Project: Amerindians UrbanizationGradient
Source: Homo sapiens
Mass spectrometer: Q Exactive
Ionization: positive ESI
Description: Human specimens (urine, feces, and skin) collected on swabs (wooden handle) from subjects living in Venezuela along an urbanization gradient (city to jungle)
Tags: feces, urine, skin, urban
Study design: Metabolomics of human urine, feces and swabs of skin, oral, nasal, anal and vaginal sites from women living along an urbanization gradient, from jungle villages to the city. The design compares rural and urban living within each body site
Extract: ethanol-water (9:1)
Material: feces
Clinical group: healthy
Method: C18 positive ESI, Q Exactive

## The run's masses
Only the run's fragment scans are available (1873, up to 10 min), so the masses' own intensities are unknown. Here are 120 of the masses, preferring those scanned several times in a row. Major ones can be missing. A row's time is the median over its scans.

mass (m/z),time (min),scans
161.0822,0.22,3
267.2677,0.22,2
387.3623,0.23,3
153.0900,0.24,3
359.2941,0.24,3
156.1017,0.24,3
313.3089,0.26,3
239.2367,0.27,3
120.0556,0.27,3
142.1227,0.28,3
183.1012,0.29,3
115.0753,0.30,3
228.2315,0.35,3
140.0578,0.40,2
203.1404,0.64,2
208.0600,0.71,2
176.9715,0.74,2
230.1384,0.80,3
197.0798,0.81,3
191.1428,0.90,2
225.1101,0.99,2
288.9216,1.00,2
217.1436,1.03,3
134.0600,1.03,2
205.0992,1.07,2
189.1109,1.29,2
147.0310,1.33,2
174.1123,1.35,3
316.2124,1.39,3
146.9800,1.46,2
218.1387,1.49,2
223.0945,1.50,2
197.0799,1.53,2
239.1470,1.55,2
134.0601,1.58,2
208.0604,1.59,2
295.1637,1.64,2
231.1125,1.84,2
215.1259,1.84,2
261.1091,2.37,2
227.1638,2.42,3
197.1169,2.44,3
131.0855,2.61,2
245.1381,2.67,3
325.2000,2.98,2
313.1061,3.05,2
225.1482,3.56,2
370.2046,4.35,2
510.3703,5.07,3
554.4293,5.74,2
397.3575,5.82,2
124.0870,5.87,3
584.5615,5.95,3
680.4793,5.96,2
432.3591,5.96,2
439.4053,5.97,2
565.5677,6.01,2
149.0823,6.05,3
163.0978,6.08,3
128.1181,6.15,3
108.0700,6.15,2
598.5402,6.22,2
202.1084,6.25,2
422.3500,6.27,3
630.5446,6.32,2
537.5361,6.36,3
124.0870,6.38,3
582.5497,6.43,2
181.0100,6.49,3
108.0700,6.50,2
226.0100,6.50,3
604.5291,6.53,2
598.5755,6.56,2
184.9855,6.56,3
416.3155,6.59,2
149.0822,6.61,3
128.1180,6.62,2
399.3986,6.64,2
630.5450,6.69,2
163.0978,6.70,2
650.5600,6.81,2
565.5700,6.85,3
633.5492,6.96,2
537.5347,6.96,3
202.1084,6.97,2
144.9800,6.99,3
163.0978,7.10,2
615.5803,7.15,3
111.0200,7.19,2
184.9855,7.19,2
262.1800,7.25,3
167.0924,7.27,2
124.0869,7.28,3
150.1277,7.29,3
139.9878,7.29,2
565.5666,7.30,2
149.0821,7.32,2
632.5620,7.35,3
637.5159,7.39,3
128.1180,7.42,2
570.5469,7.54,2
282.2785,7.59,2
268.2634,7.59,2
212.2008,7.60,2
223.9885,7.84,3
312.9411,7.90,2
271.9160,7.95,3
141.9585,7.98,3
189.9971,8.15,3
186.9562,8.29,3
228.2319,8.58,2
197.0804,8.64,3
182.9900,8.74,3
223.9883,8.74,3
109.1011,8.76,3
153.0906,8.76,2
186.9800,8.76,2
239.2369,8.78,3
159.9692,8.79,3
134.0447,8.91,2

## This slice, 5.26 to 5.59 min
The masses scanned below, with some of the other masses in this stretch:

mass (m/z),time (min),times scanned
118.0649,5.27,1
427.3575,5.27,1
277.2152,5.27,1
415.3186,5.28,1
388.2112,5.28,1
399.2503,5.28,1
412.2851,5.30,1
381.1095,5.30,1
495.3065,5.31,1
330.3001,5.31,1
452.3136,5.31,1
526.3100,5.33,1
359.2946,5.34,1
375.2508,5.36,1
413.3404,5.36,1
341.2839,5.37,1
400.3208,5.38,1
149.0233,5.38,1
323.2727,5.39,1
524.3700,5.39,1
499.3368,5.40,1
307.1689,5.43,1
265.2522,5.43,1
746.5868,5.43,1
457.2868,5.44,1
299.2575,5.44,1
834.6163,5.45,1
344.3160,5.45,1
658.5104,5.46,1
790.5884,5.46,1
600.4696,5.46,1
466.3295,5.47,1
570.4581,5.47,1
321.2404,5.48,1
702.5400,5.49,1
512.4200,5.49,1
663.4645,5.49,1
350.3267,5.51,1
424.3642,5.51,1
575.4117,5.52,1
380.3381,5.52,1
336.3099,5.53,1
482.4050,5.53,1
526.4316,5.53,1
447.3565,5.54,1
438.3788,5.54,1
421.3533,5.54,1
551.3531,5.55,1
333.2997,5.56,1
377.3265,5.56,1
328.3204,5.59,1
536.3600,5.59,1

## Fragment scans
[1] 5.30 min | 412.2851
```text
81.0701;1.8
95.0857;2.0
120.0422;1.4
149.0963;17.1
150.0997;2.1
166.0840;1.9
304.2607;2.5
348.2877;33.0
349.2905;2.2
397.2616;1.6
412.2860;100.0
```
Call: Ion C21H43NNaO3S+, likely [M+Na]+ of C21H43NO3S; structure open. Another ion of the same compound would help confirm this. Estimated probability 0.84.
Peak assignments:
412.2860 C21H43NNaO3S+ (precursor)
348.2877 C20H39NNaO2+ (CH4OS lost)
304.2607 C18H35NNaO+ (C3H8O2S lost)
166.0840 C7H13NNaO2+
149.0963 C10H13O+
95.0857 C7H11+
81.0701 C6H9+

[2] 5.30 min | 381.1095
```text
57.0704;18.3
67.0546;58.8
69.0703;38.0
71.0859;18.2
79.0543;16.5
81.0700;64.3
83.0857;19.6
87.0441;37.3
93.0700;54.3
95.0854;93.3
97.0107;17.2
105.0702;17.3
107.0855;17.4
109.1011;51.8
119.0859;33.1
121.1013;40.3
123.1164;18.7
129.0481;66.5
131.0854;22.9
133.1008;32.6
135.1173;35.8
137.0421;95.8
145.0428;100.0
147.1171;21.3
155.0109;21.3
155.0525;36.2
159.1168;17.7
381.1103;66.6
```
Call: Fragments with one fitting formula: 159.1168 C12H15+, 147.1171 C11H15+, 135.1173 C10H15+, 133.1008 C10H13+, 131.0854 C10H11+, 123.1164 C9H15+, 121.1013 C9H13+, 119.0859 C9H11+, 109.1011 C8H13+, 107.0855 C8H11+, 105.0702 C8H9+, 95.0854 C7H11+, 93.0700 C7H9+, 87.0441 C4H7O2+, 83.0857 C6H11+, 81.0700 C6H9+, 79.0543 C6H7+, 71.0859 C5H11+, 69.0703 C5H9+, 67.0546 C5H7+, 57.0704 C4H9+.

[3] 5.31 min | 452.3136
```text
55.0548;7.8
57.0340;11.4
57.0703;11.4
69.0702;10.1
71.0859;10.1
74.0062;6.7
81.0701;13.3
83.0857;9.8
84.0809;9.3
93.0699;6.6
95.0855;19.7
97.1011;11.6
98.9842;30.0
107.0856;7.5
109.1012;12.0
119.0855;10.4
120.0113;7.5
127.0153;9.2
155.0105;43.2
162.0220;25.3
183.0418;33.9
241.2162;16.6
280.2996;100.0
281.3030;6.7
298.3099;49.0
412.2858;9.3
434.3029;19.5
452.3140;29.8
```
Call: Ion C22H47NO6P+, likely [M+H]+ of C22H46NO6P; structure open. Estimated probability 0.83. Class: Glycerophospholipids.
Peak assignments:
452.3140 C22H47NO6P+ (precursor)
434.3029 C22H45NO5P+ (H2O lost)
298.3099 C19H40NO+ (C3H7O5P lost)
280.2996 C19H38N+ (C3H9O6P lost)
241.2162 C15H29O2+
183.0418 C5H12O5P+
155.0105 C3H8O5P+
127.0153 C2H8O4P+
119.0855 C9H11+
109.1012 C8H13+
107.0856 C8H11+
98.9842 H4O4P+
97.1011 C7H13+
95.0855 C7H11+
93.0699 C7H9+
84.0809 C5H10N+
83.0857 C6H11+
81.0701 C6H9+
71.0859 C5H11+
69.0702 C5H9+
57.0703 C4H9+
57.0340 C3H5O+
55.0548 C4H7+

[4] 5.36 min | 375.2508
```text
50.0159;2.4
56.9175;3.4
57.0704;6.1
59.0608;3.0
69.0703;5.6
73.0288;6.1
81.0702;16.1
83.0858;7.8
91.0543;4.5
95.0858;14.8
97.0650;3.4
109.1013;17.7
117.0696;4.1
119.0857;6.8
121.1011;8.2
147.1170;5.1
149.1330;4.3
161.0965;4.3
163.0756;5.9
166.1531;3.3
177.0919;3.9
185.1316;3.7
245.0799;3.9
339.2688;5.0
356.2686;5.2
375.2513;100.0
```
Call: Fragments with one fitting formula: 149.1330 C11H17+, 147.1170 C11H15+, 121.1011 C9H13+, 119.0857 C9H11+, 117.0696 C9H9+, 109.1013 C8H13+, 97.0650 C6H9O+, 95.0858 C7H11+, 91.0543 C7H7+, 83.0858 C6H11+, 81.0702 C6H9+, 73.0288 C3H5O2+, 69.0703 C5H9+, 59.0608 C2H7N2+, 57.0704 C4H9+. Commonly read as 91.0543 (benzyl or tropylium), though other structures fit. Candidate ion formulas, none certain: C23H35O4+, score 0.27.

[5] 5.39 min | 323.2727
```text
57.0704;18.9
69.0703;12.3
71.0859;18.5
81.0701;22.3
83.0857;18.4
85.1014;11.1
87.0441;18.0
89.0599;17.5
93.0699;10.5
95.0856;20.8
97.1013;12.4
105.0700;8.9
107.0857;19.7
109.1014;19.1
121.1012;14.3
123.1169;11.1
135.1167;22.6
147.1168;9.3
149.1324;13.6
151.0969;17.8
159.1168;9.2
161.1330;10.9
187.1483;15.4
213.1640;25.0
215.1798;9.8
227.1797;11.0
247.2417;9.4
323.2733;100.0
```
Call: Ion formula C24H35+; adduct and structure open. A better scan would help confirm this. Estimated probability 0.92.
Peak assignments:
323.2733 C24H35+ (precursor)
247.2417 C18H31+ (C6H4 lost)
227.1797 C17H23+ (C7H12 lost)
215.1798 C16H23+ (C8H12 lost)
213.1640 C16H21+ (C8H14 lost)
187.1483 C14H19+ (C10H16 lost)
161.1330 C12H17+ (C12H18 lost)
159.1168 C12H15+ (C12H20 lost)
149.1324 C11H17+ (C13H18 lost)
147.1168 C11H15+ (C13H20 lost)
135.1167 C10H15+ (C14H20 lost)
123.1169 C9H15+
121.1012 C9H13+
109.1014 C8H13+
107.0857 C8H11+
105.0700 C8H9+
97.1013 C7H13+
95.0856 C7H11+
93.0699 C7H9+
85.1014 C6H13+
83.0857 C6H11+
81.0701 C6H9+
71.0859 C5H11+
69.0703 C5H9+
57.0704 C4H9+

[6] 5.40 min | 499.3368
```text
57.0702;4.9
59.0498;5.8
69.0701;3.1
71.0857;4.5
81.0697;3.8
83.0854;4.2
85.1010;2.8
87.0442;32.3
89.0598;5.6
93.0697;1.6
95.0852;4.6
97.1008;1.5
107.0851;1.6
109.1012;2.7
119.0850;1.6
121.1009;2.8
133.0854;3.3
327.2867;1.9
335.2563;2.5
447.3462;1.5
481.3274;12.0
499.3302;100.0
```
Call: Precursor loses H2O to 481.3274. Candidate ion formulas, none certain: C26H47N2O7+, score 0.84. The first would be C26H46N2O7 as [M+H]+. Under C26H47N2O7+: assigned product ions: 481.3274 C26H45N2O6+, 335.2563 C21H35O3+, 121.1009 C9H13+, 119.0850 C9H11+, 109.1012 C8H13+, 107.0851 C8H11+, 97.1008 C7H13+, 95.0852 C7H11+, 93.0697 C7H9+, 87.0442 C4H7O2+, 85.1010 C6H13+, 83.0854 C6H11+, 81.0697 C6H9+, 71.0857 C5H11+, 69.0701 C5H9+, 59.0498 C3H7O+, 57.0702 C4H9+.

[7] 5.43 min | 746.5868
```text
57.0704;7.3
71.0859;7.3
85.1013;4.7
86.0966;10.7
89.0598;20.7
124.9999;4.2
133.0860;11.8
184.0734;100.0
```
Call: Fragments with one fitting formula: 89.0598 C4H9O2+, 86.0966 C5H12N+, 71.0859 C5H11+, 57.0704 C4H9+. Commonly read as 89.0598 (polyethylene glycol unit), though other structures fit.

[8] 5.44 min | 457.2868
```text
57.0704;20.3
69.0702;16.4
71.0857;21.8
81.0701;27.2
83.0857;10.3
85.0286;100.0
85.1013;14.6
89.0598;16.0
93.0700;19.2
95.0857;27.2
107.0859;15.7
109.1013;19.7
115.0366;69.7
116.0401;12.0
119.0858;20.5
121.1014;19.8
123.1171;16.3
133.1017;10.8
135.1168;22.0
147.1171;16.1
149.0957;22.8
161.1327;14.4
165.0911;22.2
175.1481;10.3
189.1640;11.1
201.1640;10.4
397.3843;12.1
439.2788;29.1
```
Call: Fragments with one fitting formula: 161.1327 C12H17+, 147.1171 C11H15+, 135.1168 C10H15+, 133.1017 C10H13+, 123.1171 C9H15+, 121.1014 C9H13+, 119.0858 C9H11+, 109.1013 C8H13+, 107.0859 C8H11+, 95.0857 C7H11+, 93.0700 C7H9+, 89.0598 C4H9O2+, 85.1013 C6H13+, 85.0286 C4H5O2+, 83.0857 C6H11+, 81.0701 C6H9+, 71.0857 C5H11+, 69.0702 C5H9+, 57.0704 C4H9+. Commonly read as 89.0598 (polyethylene glycol unit), though other structures fit.

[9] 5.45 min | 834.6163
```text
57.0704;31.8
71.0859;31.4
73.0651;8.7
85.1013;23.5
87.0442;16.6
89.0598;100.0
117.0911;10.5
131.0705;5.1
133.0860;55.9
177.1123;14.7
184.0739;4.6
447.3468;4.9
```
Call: Ion C41H88NO15+, likely [M+NH4]+ of C41H84O15; structure open. Estimated probability 0.83. Class: Organooxygen compounds.
Peak assignments:
447.3468 C28H47O4+
177.1123 C8H17O4+
133.0860 C6H13O3+
131.0705 C6H11O3+
117.0911 C6H13O2+
89.0598 C4H9O2+
87.0442 C4H7O2+
85.1013 C6H13+
73.0651 C4H9O+
71.0859 C5H11+
57.0704 C4H9+
Structure candidates for C41H84O15 [M+NH4]+, most likely first:
CCCCCCCCCCCCCOCCOCCOCCOCCOCCOCCOCCOCCOCCOCCOCCOCCOCCOCCO, p=28%
CC(C)CCCCCCCCCCOCCOCCOCCOCCOCCOCCOCCOCCOCCOCCOCCOCCOCCOCCO, p=6%
other, p=66%

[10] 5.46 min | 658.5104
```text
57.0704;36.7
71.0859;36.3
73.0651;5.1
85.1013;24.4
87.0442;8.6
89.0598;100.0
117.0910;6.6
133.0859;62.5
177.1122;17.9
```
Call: Tentatively C13-Alcohol-10-ethoxylate, CCCCCCCCCCCCCOCCOCCOCCOCCOCCOCCOCCOCCOCCOCCO or a related isomer (C33H68O11, [M+NH4]+). Estimated probability 0.53. Class: Organooxygen compounds.
Peak assignments:
177.1122 C8H17O4+
133.0859 C6H13O3+
117.0910 C6H13O2+
89.0598 C4H9O2+
87.0442 C4H7O2+
85.1013 C6H13+
73.0651 C4H9O+
71.0859 C5H11+
57.0704 C4H9+
Structure candidates for C33H68O11 [M+NH4]+, most likely first:
C13-Alcohol-10-ethoxylate, CCCCCCCCCCCCCOCCOCCOCCOCCOCCOCCOCCOCCOCCOCCO, p=38%
CC(C)CCCCCCCCCCOCCOCCOCCOCCOCCOCCOCCOCCOCCOCCO, p=4%
other, p=58%

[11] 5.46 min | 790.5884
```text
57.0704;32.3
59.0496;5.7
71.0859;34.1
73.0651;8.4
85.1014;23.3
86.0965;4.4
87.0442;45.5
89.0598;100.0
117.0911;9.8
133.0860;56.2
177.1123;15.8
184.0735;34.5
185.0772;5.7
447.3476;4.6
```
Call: Fragments with one fitting formula: 89.0598 C4H9O2+, 87.0442 C4H7O2+, 85.1014 C6H13+, 73.0651 C4H9O+, 71.0859 C5H11+, 59.0496 C3H7O+, 57.0704 C4H9+. Commonly read as 89.0598 (polyethylene glycol unit), though other structures fit.

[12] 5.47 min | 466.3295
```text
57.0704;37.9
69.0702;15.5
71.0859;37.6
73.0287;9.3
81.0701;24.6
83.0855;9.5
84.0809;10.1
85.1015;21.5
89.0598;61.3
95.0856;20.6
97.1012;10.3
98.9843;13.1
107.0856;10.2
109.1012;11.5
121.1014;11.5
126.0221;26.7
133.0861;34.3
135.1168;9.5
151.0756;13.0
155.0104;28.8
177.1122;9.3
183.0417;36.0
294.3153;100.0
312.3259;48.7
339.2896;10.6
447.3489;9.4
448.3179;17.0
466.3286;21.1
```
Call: Ion C23H49NO6P+, likely [M+H]+ of C23H48NO6P; structure open. Estimated probability 0.76.
Peak assignments:
466.3286 C23H49NO6P+ (precursor)
448.3179 C23H47NO5P+ (H2O lost)
339.2896 C21H39O3+
312.3259 C20H42NO+ (C3H7O5P lost)
294.3153 C20H40N+ (C3H9O6P lost)
183.0417 C5H12O5P+
155.0104 C3H8O5P+
151.0756 C9H11O2+
135.1168 C10H15+
121.1014 C9H13+
109.1012 C8H13+
107.0856 C8H11+
98.9843 H4O4P+
97.1012 C7H13+
95.0856 C7H11+
85.1015 C6H13+
84.0809 C5H10N+
83.0855 C6H11+
81.0701 C6H9+
73.0287 C3H5O2+
71.0859 C5H11+
69.0702 C5H9+
57.0704 C4H9+

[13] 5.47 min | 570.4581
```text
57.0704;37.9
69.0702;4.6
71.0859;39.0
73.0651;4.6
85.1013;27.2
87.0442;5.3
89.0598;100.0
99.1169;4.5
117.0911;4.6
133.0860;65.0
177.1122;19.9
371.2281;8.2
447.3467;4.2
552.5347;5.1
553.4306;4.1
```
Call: Tentatively CCCCCCCCCCCCCOCCOCCOCCOCCOCCOCCOCCOCCO or a related isomer (C29H60O9, [M+NH4]+). Estimated probability 0.52. Class: Organooxygen compounds.
Peak assignments:
553.4306 C29H61O9+ (NH3 lost)
371.2281 C16H35O9+ (C13H29N lost)
177.1122 C8H17O4+
133.0860 C6H13O3+
117.0911 C6H13O2+
99.1169 C7H15+
89.0598 C4H9O2+
87.0442 C4H7O2+
85.1013 C6H13+
73.0651 C4H9O+
71.0859 C5H11+
69.0702 C5H9+
57.0704 C4H9+
Structure candidates for C29H60O9 [M+NH4]+, most likely first:
CCCCCCCCCCCCCOCCOCCOCCOCCOCCOCCOCCOCCO, p=41%
CC(C)CCCCCCCCCCOCCOCCOCCOCCOCCOCCOCCOCCO, p=10%
other, p=49%

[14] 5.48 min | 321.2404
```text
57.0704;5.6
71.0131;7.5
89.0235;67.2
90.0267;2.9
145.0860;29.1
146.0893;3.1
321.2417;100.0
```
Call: Best ion formula, uncertain: C20H33O3+. A better scan would help confirm this. Estimated probability 0.51.
Peak assignments:
321.2417 C20H33O3+ (precursor)
145.0860 C7H13O3+ (C13H20 lost)
89.0235 C3H5O3+
71.0131 C3H3O2+
57.0704 C4H9+

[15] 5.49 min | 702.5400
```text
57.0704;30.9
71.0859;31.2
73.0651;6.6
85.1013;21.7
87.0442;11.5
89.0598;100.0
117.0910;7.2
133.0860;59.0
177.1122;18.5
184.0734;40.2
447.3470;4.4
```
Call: Fragments with one fitting formula: 89.0598 C4H9O2+, 87.0442 C4H7O2+, 85.1013 C6H13+, 73.0651 C4H9O+, 71.0859 C5H11+, 57.0704 C4H9+. Commonly read as 89.0598 (polyethylene glycol unit), though other structures fit.

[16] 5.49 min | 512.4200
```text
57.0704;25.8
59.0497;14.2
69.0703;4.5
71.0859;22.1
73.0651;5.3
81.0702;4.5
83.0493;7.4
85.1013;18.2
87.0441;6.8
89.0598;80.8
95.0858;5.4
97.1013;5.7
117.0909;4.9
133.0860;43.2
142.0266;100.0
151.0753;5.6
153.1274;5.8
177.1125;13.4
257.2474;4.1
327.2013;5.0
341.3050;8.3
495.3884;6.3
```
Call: Fragments with one fitting formula: 97.1013 C7H13+, 95.0858 C7H11+, 89.0598 C4H9O2+, 87.0441 C4H7O2+, 85.1013 C6H13+, 83.0493 C5H7O+, 73.0651 C4H9O+, 71.0859 C5H11+, 59.0497 C3H7O+, 57.0704 C4H9+. Commonly read as 89.0598 (polyethylene glycol unit), though other structures fit.

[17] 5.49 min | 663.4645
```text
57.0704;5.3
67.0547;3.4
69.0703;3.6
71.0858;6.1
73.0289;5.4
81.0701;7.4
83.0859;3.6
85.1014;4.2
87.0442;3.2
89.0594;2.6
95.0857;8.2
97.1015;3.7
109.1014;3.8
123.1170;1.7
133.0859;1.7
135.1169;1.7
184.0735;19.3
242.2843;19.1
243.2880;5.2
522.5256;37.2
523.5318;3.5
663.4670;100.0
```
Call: Appears at about the same time as scan 10, and together they fit one molecule, C33H68O11, as [M+NH4]+ there and [M+Na]+ here. Going by this scan only: Fragments with one fitting formula: 109.1014 C8H13+, 97.1015 C7H13+, 95.0857 C7H11+, 89.0594 C4H9O2+, 87.0442 C4H7O2+, 85.1014 C6H13+, 83.0859 C6H11+, 81.0701 C6H9+, 73.0289 C3H5O2+, 71.0858 C5H11+, 69.0703 C5H9+, 67.0547 C5H7+, 57.0704 C4H9+.

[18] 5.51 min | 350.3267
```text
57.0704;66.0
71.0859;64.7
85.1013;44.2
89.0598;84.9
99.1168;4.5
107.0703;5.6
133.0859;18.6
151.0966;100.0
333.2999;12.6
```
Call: Tentatively 2-[2-(2-tridecoxyethoxy)ethoxy]ethanol, CCCCCCCCCCCCCOCCOCCOCCO or a related isomer (C19H40O4, [M+NH4]+). Estimated probability 0.59. Class: Organooxygen compounds.
Peak assignments:
333.2999 C19H41O4+ (NH3 lost)
151.0966 C6H15O4+ (C13H29N lost)
107.0703 C4H11O3+
99.1168 C7H15+
85.1013 C6H13+
71.0859 C5H11+
57.0704 C4H9+

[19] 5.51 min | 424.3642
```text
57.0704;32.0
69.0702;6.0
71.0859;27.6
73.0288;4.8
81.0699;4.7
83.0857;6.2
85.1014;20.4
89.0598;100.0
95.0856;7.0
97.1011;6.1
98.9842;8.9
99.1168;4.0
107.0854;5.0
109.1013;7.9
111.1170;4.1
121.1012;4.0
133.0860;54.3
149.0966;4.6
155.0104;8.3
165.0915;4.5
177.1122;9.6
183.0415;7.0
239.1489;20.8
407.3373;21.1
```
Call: Tentatively Laureth-5, CCCCCCCCCCCCOCCOCCOCCOCCOCCO or a related isomer (C22H46O6, [M+NH4]+). Estimated probability 0.67. Class: Organooxygen compounds.
Peak assignments:
407.3373 C22H47O6+ (NH3 lost)
239.1489 C10H23O6+ (C12H27N lost)
165.0915 C10H13O2+
149.0966 C10H13O+
121.1012 C9H13+
111.1170 C8H15+
109.1013 C8H13+
107.0854 C8H11+
99.1168 C7H15+
97.1011 C7H13+
95.0856 C7H11+
85.1014 C6H13+
83.0857 C6H11+
81.0699 C6H9+
73.0288 C3H5O2+
71.0859 C5H11+
69.0702 C5H9+
57.0704 C4H9+

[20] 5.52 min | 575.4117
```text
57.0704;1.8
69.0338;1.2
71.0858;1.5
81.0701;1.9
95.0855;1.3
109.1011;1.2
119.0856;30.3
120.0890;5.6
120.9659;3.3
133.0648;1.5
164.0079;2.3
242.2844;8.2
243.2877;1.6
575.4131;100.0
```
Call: Comes out with scan 13, and the two masses fit one molecule, C29H60O9, as [M+NH4]+ there and [M+Na]+ here. That would make the ion C29H60NaO9+.
Peak assignments:
575.4131 C29H60NaO9+ (precursor)
133.0648 C9H9O+
119.0856 C9H11+
109.1011 C8H13+
95.0855 C7H11+
81.0701 C6H9+
71.0858 C5H11+
69.0338 C4H5O+
57.0704 C4H9+

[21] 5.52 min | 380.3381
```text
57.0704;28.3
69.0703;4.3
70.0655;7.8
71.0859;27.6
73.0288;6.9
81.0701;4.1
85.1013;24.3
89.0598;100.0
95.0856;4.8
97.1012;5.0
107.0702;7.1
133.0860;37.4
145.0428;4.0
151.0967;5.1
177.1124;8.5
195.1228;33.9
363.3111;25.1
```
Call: [M+NH4]+ of C20H42O5; probably 3,6,9,12-Tetraoxatetracosan-1-ol, CCCCCCCCCCCCOCCOCCOCCOCCO or a near isomer. Estimated probability 0.79. Class: Organooxygen compounds.
Peak assignments:
363.3111 C20H43O5+ (NH3 lost)
195.1228 C8H19O5+ (C12H27N lost)
151.0967 C6H15O4+
107.0702 C4H11O3+
97.1012 C7H13+
95.0856 C7H11+
85.1013 C6H13+
81.0701 C6H9+
73.0288 C3H5O2+
71.0859 C5H11+
69.0703 C5H9+
57.0704 C4H9+

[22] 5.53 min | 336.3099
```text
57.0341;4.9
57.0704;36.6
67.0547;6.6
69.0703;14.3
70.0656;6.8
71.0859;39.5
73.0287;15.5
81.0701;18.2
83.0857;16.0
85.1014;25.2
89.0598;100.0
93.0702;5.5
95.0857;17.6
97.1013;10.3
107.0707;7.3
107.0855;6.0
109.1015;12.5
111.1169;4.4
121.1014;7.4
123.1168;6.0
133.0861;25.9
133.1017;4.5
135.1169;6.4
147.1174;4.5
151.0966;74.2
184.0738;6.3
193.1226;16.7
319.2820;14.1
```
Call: [M+NH4]+ of C18H38O4; probably Triethylene Glycol Monododecyl Ether, CCCCCCCCCCCCOCCOCCOCCO or a near isomer. Estimated probability 0.76. Class: Organooxygen compounds.
Peak assignments:
151.0966 C6H15O4+ (C12H27N lost)
147.1174 C11H15+
135.1169 C10H15+
133.1017 C10H13+
123.1168 C9H15+
121.1014 C9H13+
111.1169 C8H15+
109.1015 C8H13+
107.0855 C8H11+
107.0707 C4H11O3+
97.1013 C7H13+
95.0857 C7H11+
93.0702 C7H9+
85.1014 C6H13+
83.0857 C6H11+
81.0701 C6H9+
73.0287 C3H5O2+
71.0859 C5H11+
69.0703 C5H9+
67.0547 C5H7+
57.0704 C4H9+
57.0341 C3H5O+

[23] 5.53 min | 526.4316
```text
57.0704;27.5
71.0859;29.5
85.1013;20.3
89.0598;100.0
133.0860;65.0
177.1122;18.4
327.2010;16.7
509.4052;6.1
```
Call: Tentatively CCCCCCCCCCCCCOCCOCCOCCOCCOCCOCCOCCO or a related isomer (C27H56O8, [M+NH4]+). Estimated probability 0.69. Class: Organooxygen compounds.
Peak assignments:
509.4052 C27H57O8+ (NH3 lost)
327.2010 C14H31O8+ (C13H29N lost)
85.1013 C6H13+
71.0859 C5H11+
57.0704 C4H9+

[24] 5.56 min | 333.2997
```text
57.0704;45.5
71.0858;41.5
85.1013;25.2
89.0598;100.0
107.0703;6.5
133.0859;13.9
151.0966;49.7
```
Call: Appears at about the same time as scan 18, and together they fit one molecule, C19H40O4, as [M+NH4]+ there and [M+H]+ here. Tentatively 2-[2-(2-tridecoxyethoxy)ethoxy]ethanol, CCCCCCCCCCCCCOCCOCCOCCO or a related isomer (C19H40O4, [M+H]+). Estimated probability 0.65. Class: Organooxygen compounds.
Peak assignments:
151.0966 C6H15O4+ (C13H26 lost)
107.0703 C4H11O3+
85.1013 C6H13+
71.0858 C5H11+
57.0704 C4H9+

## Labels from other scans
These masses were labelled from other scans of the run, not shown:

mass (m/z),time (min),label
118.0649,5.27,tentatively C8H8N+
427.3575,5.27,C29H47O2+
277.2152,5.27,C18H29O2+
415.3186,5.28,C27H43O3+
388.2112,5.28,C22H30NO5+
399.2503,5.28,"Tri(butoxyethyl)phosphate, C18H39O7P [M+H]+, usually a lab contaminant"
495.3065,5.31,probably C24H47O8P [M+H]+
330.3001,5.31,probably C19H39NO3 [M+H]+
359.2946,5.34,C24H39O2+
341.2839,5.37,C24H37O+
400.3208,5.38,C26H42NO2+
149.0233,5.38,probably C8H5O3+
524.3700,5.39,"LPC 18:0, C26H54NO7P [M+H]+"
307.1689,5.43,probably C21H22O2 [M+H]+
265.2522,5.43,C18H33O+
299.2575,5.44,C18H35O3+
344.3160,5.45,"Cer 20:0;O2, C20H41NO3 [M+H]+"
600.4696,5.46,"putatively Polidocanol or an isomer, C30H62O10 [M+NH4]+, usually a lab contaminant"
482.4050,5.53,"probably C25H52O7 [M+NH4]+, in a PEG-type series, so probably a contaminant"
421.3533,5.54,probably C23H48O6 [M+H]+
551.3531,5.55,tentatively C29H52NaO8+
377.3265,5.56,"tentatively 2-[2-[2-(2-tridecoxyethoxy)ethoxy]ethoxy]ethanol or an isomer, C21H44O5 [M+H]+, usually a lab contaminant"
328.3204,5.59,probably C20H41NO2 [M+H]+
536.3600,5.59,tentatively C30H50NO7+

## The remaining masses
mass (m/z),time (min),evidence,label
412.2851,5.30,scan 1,probably C21H43NO3S [M+Na]+
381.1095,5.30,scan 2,unlabelled
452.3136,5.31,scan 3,probably C22H46NO6P [M+H]+
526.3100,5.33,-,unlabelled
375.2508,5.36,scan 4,unlabelled
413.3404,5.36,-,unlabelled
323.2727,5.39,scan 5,probably C24H35+
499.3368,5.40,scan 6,unlabelled
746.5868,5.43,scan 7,unlabelled
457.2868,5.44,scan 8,unlabelled
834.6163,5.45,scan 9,probably C41H84O15 [M+NH4]+
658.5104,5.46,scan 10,"tentatively C13-Alcohol-10-ethoxylate or an isomer, C33H68O11 [M+NH4]+, usually a lab contaminant"
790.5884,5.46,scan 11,unlabelled
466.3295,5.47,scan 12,probably C23H48NO6P [M+H]+
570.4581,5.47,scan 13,"tentatively CCCCCCCCCCCCCOCCOCCOCCOCCOCCOCCOCCOCCO or an isomer, C29H60O9 [M+NH4]+, usually a lab contaminant"
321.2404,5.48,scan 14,tentatively C20H33O3+
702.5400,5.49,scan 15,unlabelled
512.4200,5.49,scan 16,unlabelled
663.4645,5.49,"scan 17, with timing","probably [M+Na]+ of the molecule that gives 658.5104 (tentatively C13-Alcohol-10-ethoxylate or an isomer), usually a lab contaminant"
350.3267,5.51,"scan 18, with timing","probably [M+NH4]+ of the molecule that gives 333.2997 (tentatively 2-[2-(2-tridecoxyethoxy)ethoxy]ethanol or an isomer), usually a lab contaminant"
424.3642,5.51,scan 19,"tentatively Laureth-5 or an isomer, C22H46O6 [M+NH4]+, usually a lab contaminant"
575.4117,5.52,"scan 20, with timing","probably [M+Na]+ of the molecule that gives 570.4581 (tentatively CCCCCCCCCCCCCOCCOCCOCCOCCOCCOCCOCCOCCO or an isomer), usually a lab contaminant"
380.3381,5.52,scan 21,"likely 3,6,9,12-Tetraoxatetracosan-1-ol or an isomer, C20H42O5 [M+NH4]+, usually a lab contaminant"
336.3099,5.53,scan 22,"likely Triethylene Glycol Monododecyl Ether or an isomer, C18H38O4 [M+NH4]+, usually a lab contaminant"
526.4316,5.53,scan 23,"tentatively CCCCCCCCCCCCCOCCOCCOCCOCCOCCOCCOCCO or an isomer, C27H56O8 [M+NH4]+, usually a lab contaminant"
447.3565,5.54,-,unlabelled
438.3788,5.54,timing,probably [M+NH4]+ of the molecule that gives 421.3533 (C23H48O6)
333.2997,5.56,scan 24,"tentatively 2-[2-(2-tridecoxyethoxy)ethoxy]ethanol or an isomer, C19H40O4 [M+H]+, usually a lab contaminant"

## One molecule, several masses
- At 5.46 min, 2 masses probably come from one molecule, tentatively C13-Alcohol-10-ethoxylate or an isomer (C33H68O11), usually a lab contaminant: 658.5104 [M+NH4]+ and 663.4645 [M+Na]+.
- At 5.47 min, 2 masses probably come from one molecule, tentatively CCCCCCCCCCCCCOCCOCCOCCOCCOCCOCCOCCOCCO or an isomer (C29H60O9), usually a lab contaminant: 570.4581 [M+NH4]+ and 575.4117 [M+Na]+.
- At 5.54 min, 2 masses probably come from one molecule, C23H48O6: 421.3533 [M+H]+ and 438.3788 [M+NH4]+.
- At 5.56 min, 2 masses probably come from one molecule, tentatively 2-[2-(2-tridecoxyethoxy)ethoxy]ethanol or an isomer (C19H40O4), usually a lab contaminant: 333.2997 [M+H]+ and 350.3267 [M+NH4]+.